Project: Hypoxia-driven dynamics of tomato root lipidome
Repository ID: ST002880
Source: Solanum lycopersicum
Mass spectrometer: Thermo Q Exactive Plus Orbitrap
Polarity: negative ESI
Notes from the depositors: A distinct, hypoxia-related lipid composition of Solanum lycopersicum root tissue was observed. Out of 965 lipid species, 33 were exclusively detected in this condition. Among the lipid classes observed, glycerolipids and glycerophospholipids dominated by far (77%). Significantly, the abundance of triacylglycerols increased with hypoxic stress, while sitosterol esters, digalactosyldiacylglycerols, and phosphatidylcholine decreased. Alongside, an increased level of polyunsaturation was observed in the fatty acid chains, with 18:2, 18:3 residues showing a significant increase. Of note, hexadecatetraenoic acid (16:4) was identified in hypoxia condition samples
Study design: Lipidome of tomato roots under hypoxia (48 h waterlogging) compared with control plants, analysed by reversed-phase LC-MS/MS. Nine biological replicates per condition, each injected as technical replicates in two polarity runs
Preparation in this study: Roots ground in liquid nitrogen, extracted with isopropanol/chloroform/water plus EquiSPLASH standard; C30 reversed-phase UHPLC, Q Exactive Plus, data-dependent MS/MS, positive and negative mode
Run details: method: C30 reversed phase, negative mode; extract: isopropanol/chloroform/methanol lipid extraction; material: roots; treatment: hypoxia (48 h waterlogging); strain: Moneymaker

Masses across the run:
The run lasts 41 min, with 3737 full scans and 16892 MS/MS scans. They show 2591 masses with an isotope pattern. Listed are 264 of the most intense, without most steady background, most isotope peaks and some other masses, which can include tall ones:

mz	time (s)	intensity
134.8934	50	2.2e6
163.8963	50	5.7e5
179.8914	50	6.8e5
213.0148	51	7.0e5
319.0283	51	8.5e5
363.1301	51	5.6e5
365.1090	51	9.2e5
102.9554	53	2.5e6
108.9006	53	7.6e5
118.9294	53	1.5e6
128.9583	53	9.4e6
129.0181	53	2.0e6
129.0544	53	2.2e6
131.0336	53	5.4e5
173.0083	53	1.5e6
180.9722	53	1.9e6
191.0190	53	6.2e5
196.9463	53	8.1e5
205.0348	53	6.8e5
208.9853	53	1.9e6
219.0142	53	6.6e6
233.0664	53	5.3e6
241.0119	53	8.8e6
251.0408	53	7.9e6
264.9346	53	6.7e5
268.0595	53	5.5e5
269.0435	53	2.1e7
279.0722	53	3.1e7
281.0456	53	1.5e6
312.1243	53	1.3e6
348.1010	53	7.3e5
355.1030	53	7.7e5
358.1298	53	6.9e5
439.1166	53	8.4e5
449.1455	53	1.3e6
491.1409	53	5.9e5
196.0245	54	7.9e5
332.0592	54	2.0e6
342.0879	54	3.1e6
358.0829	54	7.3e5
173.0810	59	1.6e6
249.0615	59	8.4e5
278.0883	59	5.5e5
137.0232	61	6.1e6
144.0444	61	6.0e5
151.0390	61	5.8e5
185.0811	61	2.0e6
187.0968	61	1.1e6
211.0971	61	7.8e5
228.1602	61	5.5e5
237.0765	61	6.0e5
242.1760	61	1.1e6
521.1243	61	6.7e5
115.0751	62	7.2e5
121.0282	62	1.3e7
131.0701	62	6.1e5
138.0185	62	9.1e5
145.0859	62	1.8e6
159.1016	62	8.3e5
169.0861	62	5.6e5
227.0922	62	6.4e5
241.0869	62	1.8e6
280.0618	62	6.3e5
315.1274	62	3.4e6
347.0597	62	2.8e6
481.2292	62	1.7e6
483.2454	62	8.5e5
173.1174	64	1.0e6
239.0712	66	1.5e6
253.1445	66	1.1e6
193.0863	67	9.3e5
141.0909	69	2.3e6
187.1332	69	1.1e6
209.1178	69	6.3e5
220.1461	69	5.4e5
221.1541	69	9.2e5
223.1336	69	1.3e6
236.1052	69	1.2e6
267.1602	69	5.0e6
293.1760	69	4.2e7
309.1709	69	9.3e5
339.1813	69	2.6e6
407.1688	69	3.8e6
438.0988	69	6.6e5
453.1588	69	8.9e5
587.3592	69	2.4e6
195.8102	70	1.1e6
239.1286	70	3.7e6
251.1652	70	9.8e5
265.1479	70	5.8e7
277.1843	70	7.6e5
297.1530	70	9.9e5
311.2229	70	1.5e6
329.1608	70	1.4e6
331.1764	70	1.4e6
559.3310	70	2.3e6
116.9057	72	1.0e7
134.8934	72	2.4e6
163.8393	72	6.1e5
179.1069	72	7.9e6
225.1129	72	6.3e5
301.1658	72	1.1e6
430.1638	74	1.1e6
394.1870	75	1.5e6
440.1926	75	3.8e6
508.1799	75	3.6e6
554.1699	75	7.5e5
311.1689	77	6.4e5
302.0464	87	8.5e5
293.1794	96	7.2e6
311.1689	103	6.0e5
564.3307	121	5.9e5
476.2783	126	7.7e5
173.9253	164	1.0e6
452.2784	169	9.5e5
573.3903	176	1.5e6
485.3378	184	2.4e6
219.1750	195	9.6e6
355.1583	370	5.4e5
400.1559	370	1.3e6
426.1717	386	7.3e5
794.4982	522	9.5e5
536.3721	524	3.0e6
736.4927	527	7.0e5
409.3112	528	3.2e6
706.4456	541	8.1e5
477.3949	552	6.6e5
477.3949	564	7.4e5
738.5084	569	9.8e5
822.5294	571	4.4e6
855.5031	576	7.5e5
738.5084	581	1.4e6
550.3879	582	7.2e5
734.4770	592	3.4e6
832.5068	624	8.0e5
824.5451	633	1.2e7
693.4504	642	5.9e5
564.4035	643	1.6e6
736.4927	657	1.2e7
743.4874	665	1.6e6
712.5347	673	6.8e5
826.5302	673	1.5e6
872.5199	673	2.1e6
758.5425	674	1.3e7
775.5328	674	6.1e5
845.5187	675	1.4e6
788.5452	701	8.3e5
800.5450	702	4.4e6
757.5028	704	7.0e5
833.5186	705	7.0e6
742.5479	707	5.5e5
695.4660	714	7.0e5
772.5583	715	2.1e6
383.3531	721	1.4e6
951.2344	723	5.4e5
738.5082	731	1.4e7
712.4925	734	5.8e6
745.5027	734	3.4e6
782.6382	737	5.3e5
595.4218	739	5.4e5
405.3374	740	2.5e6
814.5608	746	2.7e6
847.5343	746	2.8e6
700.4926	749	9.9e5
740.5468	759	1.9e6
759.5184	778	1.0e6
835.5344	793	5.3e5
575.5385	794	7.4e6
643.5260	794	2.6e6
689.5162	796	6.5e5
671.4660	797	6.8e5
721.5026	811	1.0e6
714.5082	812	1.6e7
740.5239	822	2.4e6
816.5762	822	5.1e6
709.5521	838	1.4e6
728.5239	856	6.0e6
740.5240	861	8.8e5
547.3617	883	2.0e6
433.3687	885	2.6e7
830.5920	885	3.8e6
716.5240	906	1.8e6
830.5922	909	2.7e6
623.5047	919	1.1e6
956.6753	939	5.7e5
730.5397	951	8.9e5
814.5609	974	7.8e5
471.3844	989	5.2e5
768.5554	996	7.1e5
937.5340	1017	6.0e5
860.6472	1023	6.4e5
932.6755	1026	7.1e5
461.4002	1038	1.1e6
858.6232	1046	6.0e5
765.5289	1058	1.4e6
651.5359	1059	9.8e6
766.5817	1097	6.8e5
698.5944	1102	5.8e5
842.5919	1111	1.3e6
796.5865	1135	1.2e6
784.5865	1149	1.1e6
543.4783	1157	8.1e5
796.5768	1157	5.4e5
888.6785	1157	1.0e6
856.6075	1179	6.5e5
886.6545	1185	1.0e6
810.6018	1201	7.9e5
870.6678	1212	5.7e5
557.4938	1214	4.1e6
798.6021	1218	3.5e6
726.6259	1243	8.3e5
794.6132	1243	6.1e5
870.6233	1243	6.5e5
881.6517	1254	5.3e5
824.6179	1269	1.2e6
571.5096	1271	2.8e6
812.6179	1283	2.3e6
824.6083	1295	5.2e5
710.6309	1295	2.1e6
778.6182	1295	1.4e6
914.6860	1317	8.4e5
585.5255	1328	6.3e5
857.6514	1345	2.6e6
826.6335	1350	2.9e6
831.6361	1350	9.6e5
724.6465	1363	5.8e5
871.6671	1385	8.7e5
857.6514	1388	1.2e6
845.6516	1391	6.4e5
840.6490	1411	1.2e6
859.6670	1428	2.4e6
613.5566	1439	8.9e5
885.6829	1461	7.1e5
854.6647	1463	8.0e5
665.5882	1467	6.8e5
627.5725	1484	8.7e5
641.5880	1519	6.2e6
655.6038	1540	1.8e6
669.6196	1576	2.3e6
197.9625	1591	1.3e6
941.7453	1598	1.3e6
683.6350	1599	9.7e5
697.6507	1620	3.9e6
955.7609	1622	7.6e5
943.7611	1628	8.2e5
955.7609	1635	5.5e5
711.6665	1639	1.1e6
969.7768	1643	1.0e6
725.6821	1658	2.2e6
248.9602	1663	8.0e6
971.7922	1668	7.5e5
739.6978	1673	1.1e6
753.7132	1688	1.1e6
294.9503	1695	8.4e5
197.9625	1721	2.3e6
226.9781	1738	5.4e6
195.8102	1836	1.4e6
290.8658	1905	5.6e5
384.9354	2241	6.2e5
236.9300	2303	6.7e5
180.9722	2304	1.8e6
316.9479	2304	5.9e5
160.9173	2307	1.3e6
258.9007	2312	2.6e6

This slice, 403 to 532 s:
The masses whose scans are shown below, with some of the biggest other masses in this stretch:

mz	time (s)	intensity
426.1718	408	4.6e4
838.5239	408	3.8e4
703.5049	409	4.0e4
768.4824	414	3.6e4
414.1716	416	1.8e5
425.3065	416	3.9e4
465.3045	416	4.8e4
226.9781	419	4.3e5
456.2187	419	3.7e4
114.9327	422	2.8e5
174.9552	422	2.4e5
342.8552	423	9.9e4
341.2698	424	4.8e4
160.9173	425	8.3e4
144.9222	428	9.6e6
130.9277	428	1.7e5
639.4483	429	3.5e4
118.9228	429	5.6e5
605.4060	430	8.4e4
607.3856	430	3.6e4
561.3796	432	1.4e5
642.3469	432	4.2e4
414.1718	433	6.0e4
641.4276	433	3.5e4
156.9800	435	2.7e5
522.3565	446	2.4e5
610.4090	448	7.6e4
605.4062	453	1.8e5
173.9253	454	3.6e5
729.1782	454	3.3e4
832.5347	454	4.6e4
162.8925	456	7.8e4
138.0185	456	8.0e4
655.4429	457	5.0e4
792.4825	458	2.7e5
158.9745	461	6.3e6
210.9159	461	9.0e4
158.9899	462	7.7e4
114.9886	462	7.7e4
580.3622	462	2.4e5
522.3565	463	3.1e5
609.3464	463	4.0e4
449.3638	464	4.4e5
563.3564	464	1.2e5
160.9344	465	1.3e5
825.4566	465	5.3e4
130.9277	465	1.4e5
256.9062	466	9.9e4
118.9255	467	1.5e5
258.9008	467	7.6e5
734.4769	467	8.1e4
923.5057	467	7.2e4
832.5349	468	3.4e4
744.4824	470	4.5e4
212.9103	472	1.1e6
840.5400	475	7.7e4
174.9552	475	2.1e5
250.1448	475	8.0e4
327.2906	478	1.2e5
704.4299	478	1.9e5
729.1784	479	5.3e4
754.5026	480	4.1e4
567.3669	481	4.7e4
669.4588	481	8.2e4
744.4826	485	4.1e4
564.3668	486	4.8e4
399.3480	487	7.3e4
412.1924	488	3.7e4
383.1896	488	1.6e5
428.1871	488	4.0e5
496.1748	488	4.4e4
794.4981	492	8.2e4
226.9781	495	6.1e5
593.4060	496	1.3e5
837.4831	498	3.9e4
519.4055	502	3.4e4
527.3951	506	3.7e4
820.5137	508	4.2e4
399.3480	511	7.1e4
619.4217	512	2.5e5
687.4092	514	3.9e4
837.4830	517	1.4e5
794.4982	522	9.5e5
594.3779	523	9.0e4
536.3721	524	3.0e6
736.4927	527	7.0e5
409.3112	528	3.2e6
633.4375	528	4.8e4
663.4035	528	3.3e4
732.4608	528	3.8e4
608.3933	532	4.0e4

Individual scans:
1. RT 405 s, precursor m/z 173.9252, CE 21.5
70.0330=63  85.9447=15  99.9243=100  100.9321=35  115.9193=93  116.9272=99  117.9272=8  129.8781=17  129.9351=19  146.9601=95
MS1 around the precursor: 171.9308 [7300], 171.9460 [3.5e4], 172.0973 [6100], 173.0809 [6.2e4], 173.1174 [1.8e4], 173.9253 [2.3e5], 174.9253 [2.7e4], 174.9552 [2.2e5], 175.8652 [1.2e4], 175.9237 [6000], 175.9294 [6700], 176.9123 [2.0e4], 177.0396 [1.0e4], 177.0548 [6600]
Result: Likely inorganic or metal-containing ion. (p = 0.80)

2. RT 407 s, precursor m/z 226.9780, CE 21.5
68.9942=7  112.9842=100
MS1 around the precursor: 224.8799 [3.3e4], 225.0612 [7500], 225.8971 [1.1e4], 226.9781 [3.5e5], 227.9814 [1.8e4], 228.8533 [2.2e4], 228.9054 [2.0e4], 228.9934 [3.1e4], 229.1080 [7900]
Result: Likely inorganic or metal-containing ion. (p = 0.65)

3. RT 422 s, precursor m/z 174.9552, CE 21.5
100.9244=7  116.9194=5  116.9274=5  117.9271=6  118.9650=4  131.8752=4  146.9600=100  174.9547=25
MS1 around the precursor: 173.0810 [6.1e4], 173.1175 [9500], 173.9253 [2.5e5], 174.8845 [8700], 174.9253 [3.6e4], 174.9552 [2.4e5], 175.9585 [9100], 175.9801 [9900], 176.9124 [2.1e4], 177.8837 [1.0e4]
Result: Likely inorganic or metal-containing ion. (p = 0.80)

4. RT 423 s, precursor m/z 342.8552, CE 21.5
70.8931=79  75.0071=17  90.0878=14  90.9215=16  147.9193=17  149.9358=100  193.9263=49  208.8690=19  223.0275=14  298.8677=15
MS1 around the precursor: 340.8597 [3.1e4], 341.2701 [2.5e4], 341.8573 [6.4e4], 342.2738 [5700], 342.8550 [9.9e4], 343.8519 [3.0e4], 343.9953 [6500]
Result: Likely inorganic or metal-containing ion. (p = 0.80)

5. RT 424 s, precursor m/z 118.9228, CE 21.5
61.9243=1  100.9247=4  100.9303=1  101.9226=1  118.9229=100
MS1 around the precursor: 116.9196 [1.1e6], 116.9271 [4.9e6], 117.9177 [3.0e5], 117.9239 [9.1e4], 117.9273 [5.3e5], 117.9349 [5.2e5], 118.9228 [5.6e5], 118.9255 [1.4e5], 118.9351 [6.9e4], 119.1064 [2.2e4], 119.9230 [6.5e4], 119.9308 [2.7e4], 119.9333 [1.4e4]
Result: Likely inorganic or metal-containing ion. (p = 0.65)

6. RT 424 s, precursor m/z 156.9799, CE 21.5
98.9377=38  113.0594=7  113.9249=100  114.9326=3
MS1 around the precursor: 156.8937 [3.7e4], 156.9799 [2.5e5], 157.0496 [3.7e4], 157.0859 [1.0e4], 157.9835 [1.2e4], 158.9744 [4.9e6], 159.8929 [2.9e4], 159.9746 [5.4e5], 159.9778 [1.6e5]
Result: Likely inorganic or metal-containing ion. (p = 0.80)

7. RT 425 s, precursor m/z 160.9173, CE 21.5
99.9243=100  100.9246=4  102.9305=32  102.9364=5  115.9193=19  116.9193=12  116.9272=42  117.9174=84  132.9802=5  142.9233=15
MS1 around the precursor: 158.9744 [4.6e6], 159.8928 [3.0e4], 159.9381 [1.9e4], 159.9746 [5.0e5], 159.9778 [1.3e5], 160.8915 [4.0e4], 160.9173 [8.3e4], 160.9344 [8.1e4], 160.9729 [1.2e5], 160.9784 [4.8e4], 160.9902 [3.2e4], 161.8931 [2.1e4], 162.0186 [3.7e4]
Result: Likely inorganic or metal-containing ion. (p = 0.80) The spectrum may be mixed.

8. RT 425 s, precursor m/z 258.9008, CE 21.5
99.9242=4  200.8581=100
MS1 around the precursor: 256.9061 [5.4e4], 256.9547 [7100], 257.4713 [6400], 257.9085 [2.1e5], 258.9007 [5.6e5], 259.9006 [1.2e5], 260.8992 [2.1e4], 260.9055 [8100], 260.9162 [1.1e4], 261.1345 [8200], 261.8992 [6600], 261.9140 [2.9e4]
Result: Likely inorganic or metal-containing ion. A better scan would help confirm this. (p = 0.78)

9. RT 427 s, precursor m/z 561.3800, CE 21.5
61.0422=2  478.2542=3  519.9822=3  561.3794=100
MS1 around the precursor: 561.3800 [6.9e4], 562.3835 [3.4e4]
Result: Best ion formula, uncertain: C33H53O7-. A better scan would help confirm this.

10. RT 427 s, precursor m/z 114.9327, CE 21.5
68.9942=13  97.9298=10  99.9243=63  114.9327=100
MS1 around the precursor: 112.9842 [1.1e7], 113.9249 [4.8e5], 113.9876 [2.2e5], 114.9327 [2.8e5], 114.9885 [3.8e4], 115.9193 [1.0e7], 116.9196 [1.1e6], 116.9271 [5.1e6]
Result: Likely inorganic or metal-containing ion. A better scan would help confirm this. (p = 0.78)

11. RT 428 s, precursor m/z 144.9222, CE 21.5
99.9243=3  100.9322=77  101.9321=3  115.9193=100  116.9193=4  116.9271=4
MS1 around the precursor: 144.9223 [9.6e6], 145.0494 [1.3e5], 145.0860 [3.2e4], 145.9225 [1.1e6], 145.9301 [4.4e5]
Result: Likely inorganic or metal-containing ion. (p = 0.80)

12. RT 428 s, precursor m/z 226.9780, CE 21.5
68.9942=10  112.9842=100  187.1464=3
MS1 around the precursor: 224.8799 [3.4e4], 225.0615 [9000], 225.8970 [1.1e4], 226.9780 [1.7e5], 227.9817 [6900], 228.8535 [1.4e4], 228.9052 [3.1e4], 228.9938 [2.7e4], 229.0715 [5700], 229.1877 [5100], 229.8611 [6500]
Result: Likely inorganic or metal-containing ion. (p = 0.65)

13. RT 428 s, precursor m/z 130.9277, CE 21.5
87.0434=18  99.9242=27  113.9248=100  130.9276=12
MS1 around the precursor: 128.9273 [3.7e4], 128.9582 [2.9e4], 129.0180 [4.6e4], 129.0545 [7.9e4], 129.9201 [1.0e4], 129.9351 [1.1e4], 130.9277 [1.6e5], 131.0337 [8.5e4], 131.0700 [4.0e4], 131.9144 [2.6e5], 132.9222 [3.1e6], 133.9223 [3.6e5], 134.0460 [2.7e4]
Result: Likely inorganic or metal-containing ion. (p = 0.80)

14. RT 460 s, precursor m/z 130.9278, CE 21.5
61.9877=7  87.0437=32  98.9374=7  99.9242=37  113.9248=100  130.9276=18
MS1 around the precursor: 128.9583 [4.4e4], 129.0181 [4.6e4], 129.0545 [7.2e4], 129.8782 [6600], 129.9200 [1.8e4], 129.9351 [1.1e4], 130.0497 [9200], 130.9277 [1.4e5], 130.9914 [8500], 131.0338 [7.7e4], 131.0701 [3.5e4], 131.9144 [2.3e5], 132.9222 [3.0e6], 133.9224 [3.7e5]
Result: Likely inorganic or metal-containing ion. (p = 0.80)

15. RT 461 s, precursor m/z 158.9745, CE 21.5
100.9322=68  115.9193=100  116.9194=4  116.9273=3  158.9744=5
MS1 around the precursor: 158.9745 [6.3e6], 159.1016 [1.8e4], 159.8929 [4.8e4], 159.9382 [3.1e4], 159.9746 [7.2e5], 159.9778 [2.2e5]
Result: Likely inorganic or metal-containing ion. (p = 0.80)

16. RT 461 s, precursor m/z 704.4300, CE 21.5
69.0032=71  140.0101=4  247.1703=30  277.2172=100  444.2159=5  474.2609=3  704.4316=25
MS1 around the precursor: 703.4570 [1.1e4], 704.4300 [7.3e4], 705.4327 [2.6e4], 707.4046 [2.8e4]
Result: A weak lead: PE 34:7, C39H64NO8P, [M-H]-. A better scan would help confirm this. (p = 0.51).
Peaks: 704.4316 precursor | 444.2159 C21H35NO7P- | 277.2172 C18H29O2- | 247.1703 C16H23O2-

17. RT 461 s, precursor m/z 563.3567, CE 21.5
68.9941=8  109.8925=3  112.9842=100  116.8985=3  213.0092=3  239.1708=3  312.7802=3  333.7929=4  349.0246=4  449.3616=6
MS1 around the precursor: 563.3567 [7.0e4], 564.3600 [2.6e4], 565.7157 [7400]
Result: Best ion formula, uncertain: C30H50F3O6-. This ion alone may not settle the call.

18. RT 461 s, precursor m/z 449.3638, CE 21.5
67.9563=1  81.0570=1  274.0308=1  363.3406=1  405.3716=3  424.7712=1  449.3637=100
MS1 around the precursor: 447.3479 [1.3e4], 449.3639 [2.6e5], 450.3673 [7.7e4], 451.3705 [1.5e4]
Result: Best ion formula, uncertain: C28H49O4-.

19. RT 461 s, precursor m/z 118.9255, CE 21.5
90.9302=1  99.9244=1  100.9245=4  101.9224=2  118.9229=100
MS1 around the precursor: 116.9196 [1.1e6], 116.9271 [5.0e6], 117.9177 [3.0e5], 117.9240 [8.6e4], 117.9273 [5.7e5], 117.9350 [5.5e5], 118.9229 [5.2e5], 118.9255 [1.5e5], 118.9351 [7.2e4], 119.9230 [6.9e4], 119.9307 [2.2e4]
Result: Likely inorganic or metal-containing ion. (p = 0.80)

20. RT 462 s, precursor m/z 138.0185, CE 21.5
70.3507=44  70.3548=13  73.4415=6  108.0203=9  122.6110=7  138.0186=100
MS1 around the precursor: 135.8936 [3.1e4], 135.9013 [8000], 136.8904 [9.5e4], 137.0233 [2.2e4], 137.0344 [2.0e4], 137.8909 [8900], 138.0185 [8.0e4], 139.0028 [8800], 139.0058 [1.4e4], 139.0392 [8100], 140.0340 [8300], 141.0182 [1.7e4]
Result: Likely inorganic or metal-containing ion. A better scan would help confirm this. (p = 0.78)

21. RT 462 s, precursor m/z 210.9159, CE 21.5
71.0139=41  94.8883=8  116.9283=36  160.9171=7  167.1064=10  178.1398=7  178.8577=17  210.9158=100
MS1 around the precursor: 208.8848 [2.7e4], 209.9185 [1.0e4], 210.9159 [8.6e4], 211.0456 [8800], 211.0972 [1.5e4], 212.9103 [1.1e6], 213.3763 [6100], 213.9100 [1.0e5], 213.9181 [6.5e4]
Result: Likely inorganic or metal-containing ion. A better scan would help confirm this. (p = 0.78)

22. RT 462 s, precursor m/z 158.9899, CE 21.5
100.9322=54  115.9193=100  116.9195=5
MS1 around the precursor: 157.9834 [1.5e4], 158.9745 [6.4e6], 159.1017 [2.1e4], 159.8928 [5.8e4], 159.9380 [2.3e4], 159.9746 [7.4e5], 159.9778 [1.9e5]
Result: Likely inorganic or metal-containing ion. (p = 0.80) The spectrum may be mixed.

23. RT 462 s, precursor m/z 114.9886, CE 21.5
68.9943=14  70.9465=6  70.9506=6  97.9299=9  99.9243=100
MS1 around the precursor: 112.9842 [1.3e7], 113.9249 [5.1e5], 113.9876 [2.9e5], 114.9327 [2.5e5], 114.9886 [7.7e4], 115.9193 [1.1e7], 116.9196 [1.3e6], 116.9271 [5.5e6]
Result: Likely inorganic or metal-containing ion. A better scan would help confirm this. (p = 0.73) The spectrum may be mixed.

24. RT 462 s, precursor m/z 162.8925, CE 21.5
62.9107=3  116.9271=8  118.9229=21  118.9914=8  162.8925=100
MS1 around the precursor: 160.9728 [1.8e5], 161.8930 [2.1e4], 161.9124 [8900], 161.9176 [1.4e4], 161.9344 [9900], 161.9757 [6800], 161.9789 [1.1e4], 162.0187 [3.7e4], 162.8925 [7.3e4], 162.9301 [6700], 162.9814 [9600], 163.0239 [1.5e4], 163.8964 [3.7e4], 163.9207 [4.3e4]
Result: Likely inorganic or metal-containing ion. (p = 0.65)

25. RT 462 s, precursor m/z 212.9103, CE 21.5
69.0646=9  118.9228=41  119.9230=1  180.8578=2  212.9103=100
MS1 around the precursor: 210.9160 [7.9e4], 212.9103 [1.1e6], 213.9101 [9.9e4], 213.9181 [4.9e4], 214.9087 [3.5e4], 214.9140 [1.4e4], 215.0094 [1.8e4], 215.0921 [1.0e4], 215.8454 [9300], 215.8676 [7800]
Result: Likely inorganic or metal-containing ion. (p = 0.80)

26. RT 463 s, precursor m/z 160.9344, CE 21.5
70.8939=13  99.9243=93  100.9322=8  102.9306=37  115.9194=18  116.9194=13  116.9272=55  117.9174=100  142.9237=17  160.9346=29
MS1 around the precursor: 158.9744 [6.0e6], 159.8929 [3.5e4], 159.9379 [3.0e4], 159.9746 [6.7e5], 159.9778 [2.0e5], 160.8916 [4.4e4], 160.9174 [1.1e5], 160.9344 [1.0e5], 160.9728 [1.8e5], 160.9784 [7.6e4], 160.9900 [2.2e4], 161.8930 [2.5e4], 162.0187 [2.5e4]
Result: Likely inorganic or metal-containing ion. (p = 0.80) The spectrum may be mixed.

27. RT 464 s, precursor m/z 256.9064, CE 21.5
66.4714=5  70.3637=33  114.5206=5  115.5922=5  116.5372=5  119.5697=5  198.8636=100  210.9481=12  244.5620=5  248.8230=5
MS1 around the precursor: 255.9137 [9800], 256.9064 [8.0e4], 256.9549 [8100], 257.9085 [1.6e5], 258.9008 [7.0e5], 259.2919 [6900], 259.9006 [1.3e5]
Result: Likely inorganic or metal-containing ion. A better scan would help confirm this. (p = 0.78)

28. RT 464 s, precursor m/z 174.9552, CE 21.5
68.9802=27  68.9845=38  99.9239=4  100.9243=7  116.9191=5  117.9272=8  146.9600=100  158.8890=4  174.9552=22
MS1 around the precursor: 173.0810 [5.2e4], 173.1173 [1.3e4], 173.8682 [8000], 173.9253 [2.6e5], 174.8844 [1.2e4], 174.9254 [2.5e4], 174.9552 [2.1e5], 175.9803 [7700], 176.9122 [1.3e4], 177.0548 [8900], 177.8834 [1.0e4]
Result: Likely inorganic or metal-containing ion. (p = 0.80)

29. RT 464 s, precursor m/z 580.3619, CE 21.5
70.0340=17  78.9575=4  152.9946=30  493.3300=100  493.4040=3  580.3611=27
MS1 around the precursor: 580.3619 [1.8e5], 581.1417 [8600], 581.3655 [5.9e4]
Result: Probably PS O-22:0, C28H56NO9P, as [M-H]-. (p = 0.82).
Peaks: 580.3611 precursor | 493.3300 C25H50O7P- loss of C3H5NO2

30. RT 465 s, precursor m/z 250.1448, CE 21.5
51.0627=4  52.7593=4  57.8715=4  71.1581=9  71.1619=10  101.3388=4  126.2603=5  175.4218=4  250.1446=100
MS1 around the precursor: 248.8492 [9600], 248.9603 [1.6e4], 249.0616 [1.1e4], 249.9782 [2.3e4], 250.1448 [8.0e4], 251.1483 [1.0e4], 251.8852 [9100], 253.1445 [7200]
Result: Likely inorganic or metal-containing ion. A better scan would help confirm this. (p = 0.78)

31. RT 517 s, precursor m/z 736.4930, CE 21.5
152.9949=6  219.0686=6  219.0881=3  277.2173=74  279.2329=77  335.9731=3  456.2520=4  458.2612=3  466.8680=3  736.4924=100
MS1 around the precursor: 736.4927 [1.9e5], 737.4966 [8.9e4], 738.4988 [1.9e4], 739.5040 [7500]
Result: Likely formula C41H72NO8P ([M-H]-, ion C41H71NO8P-). (p = 0.98). Class: Glycerophospholipids.
Peaks: 736.4924 precursor | 456.2520 C23H39NO6P- | 279.2329 C18H31O2- | 277.2173 C18H29O2- | 152.9949 C3H6O5P-

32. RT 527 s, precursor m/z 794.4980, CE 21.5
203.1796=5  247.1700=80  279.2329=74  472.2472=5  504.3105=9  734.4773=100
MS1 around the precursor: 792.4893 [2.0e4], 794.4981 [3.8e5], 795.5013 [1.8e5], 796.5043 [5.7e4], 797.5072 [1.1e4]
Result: Level 3: PC 16:4_18:2 | C42H72NO8P | [M+HCOO]-.
Peaks: 734.4773 C41H69NO8P- loss of C2H4O2 | 504.3105 C25H47NO7P- | 472.2472 C23H39NO7P- | 279.2329 C18H31O2- | 247.1700 C16H23O2- | 203.1796 C15H23-

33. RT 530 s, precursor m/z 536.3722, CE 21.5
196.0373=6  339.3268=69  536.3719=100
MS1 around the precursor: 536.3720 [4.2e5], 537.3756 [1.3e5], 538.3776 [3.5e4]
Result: lysophosphatidylethanolamine; LPE 22:0; C27H56NO7P; [M-H]-.
Peaks: 536.3719 precursor | 339.3268 C22H43O2- | 196.0373 C5H11NO5P-

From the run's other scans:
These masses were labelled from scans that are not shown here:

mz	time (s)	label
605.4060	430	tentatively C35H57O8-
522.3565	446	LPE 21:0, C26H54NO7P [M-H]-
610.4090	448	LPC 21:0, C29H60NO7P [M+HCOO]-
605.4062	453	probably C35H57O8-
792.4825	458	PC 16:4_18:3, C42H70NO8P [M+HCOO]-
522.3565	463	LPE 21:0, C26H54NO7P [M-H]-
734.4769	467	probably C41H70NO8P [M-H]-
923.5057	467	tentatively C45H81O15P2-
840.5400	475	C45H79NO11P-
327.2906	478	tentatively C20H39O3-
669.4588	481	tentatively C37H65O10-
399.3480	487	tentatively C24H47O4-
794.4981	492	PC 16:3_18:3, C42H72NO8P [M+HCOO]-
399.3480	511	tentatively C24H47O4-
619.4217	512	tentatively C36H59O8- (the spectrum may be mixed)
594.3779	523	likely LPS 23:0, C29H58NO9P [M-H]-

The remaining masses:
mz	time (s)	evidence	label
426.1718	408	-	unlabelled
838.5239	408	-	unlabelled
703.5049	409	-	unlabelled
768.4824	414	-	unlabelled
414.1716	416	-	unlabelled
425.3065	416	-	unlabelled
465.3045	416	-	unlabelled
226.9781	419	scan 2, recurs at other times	probably an inorganic or metal-containing ion (perhaps background, or a peak's tail)
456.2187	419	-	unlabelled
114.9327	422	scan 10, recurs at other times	probably an inorganic or metal-containing ion (perhaps background, or a peak's tail)
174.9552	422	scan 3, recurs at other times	probably an inorganic or metal-containing ion (perhaps background, or a peak's tail)
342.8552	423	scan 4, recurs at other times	probably an inorganic or metal-containing ion (perhaps background, or a peak's tail)
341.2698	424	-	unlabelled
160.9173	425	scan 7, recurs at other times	probably an inorganic or metal-containing ion (perhaps background, or a peak's tail)
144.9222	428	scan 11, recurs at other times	probably an inorganic or metal-containing ion (perhaps background, or a peak's tail)
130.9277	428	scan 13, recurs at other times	probably an inorganic or metal-containing ion (perhaps background, or a peak's tail)
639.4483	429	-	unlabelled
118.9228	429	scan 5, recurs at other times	probably an inorganic or metal-containing ion (perhaps background, or a peak's tail)
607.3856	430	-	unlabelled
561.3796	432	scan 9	tentatively C33H53O7-
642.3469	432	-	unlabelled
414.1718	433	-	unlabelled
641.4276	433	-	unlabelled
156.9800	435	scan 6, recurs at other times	probably an inorganic or metal-containing ion (perhaps background, or a peak's tail)
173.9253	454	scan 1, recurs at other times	probably an inorganic or metal-containing ion (perhaps background, or a peak's tail)
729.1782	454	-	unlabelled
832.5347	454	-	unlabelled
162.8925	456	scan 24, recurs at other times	probably an inorganic or metal-containing ion (perhaps background, or a peak's tail)
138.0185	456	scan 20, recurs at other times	probably an inorganic or metal-containing ion (perhaps background, or a peak's tail)
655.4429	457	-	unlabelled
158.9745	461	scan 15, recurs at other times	probably an inorganic or metal-containing ion (perhaps background, or a peak's tail)
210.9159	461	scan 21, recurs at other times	probably an inorganic or metal-containing ion (perhaps background, or a peak's tail)
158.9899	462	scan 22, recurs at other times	probably an inorganic or metal-containing ion (perhaps background, or a peak's tail)
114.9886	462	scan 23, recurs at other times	probably an inorganic or metal-containing ion (perhaps background, or a peak's tail)
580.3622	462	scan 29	likely PS O-22:0, C28H56NO9P [M-H]-
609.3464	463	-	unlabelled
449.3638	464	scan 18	tentatively C28H49O4-
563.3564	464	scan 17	tentatively C30H50F3O6-
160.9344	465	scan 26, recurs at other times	probably an inorganic or metal-containing ion (perhaps background, or a peak's tail)
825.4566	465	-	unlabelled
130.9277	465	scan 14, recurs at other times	probably an inorganic or metal-containing ion (perhaps background, or a peak's tail)
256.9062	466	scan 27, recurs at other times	probably an inorganic or metal-containing ion (perhaps background, or a peak's tail)
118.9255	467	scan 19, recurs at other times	probably an inorganic or metal-containing ion (perhaps background, or a peak's tail)
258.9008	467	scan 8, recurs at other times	probably an inorganic or metal-containing ion (perhaps background, or a peak's tail)
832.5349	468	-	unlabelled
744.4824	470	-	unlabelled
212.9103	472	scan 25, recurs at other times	probably an inorganic or metal-containing ion (perhaps background, or a peak's tail)
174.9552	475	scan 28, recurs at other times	probably an inorganic or metal-containing ion (perhaps background, or a peak's tail)
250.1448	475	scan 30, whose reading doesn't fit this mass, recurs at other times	unlabelled (perhaps background, or a peak's tail)
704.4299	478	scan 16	tentatively PE 34:7, C39H64NO8P [M-H]-
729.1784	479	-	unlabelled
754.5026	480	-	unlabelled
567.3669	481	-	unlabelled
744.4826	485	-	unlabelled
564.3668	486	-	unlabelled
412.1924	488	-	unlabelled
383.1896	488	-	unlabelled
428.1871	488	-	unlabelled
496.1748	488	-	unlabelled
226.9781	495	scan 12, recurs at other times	probably an inorganic or metal-containing ion (perhaps background, or a peak's tail)
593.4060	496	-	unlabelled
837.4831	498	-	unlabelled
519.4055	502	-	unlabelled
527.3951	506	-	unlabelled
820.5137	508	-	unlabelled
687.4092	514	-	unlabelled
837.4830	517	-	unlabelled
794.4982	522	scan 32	PC 16:4_18:2, C42H72NO8P [M+HCOO]-
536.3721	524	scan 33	LPE 22:0, C27H56NO7P [M-H]-
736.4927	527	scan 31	probably C41H72NO8P [M-H]-
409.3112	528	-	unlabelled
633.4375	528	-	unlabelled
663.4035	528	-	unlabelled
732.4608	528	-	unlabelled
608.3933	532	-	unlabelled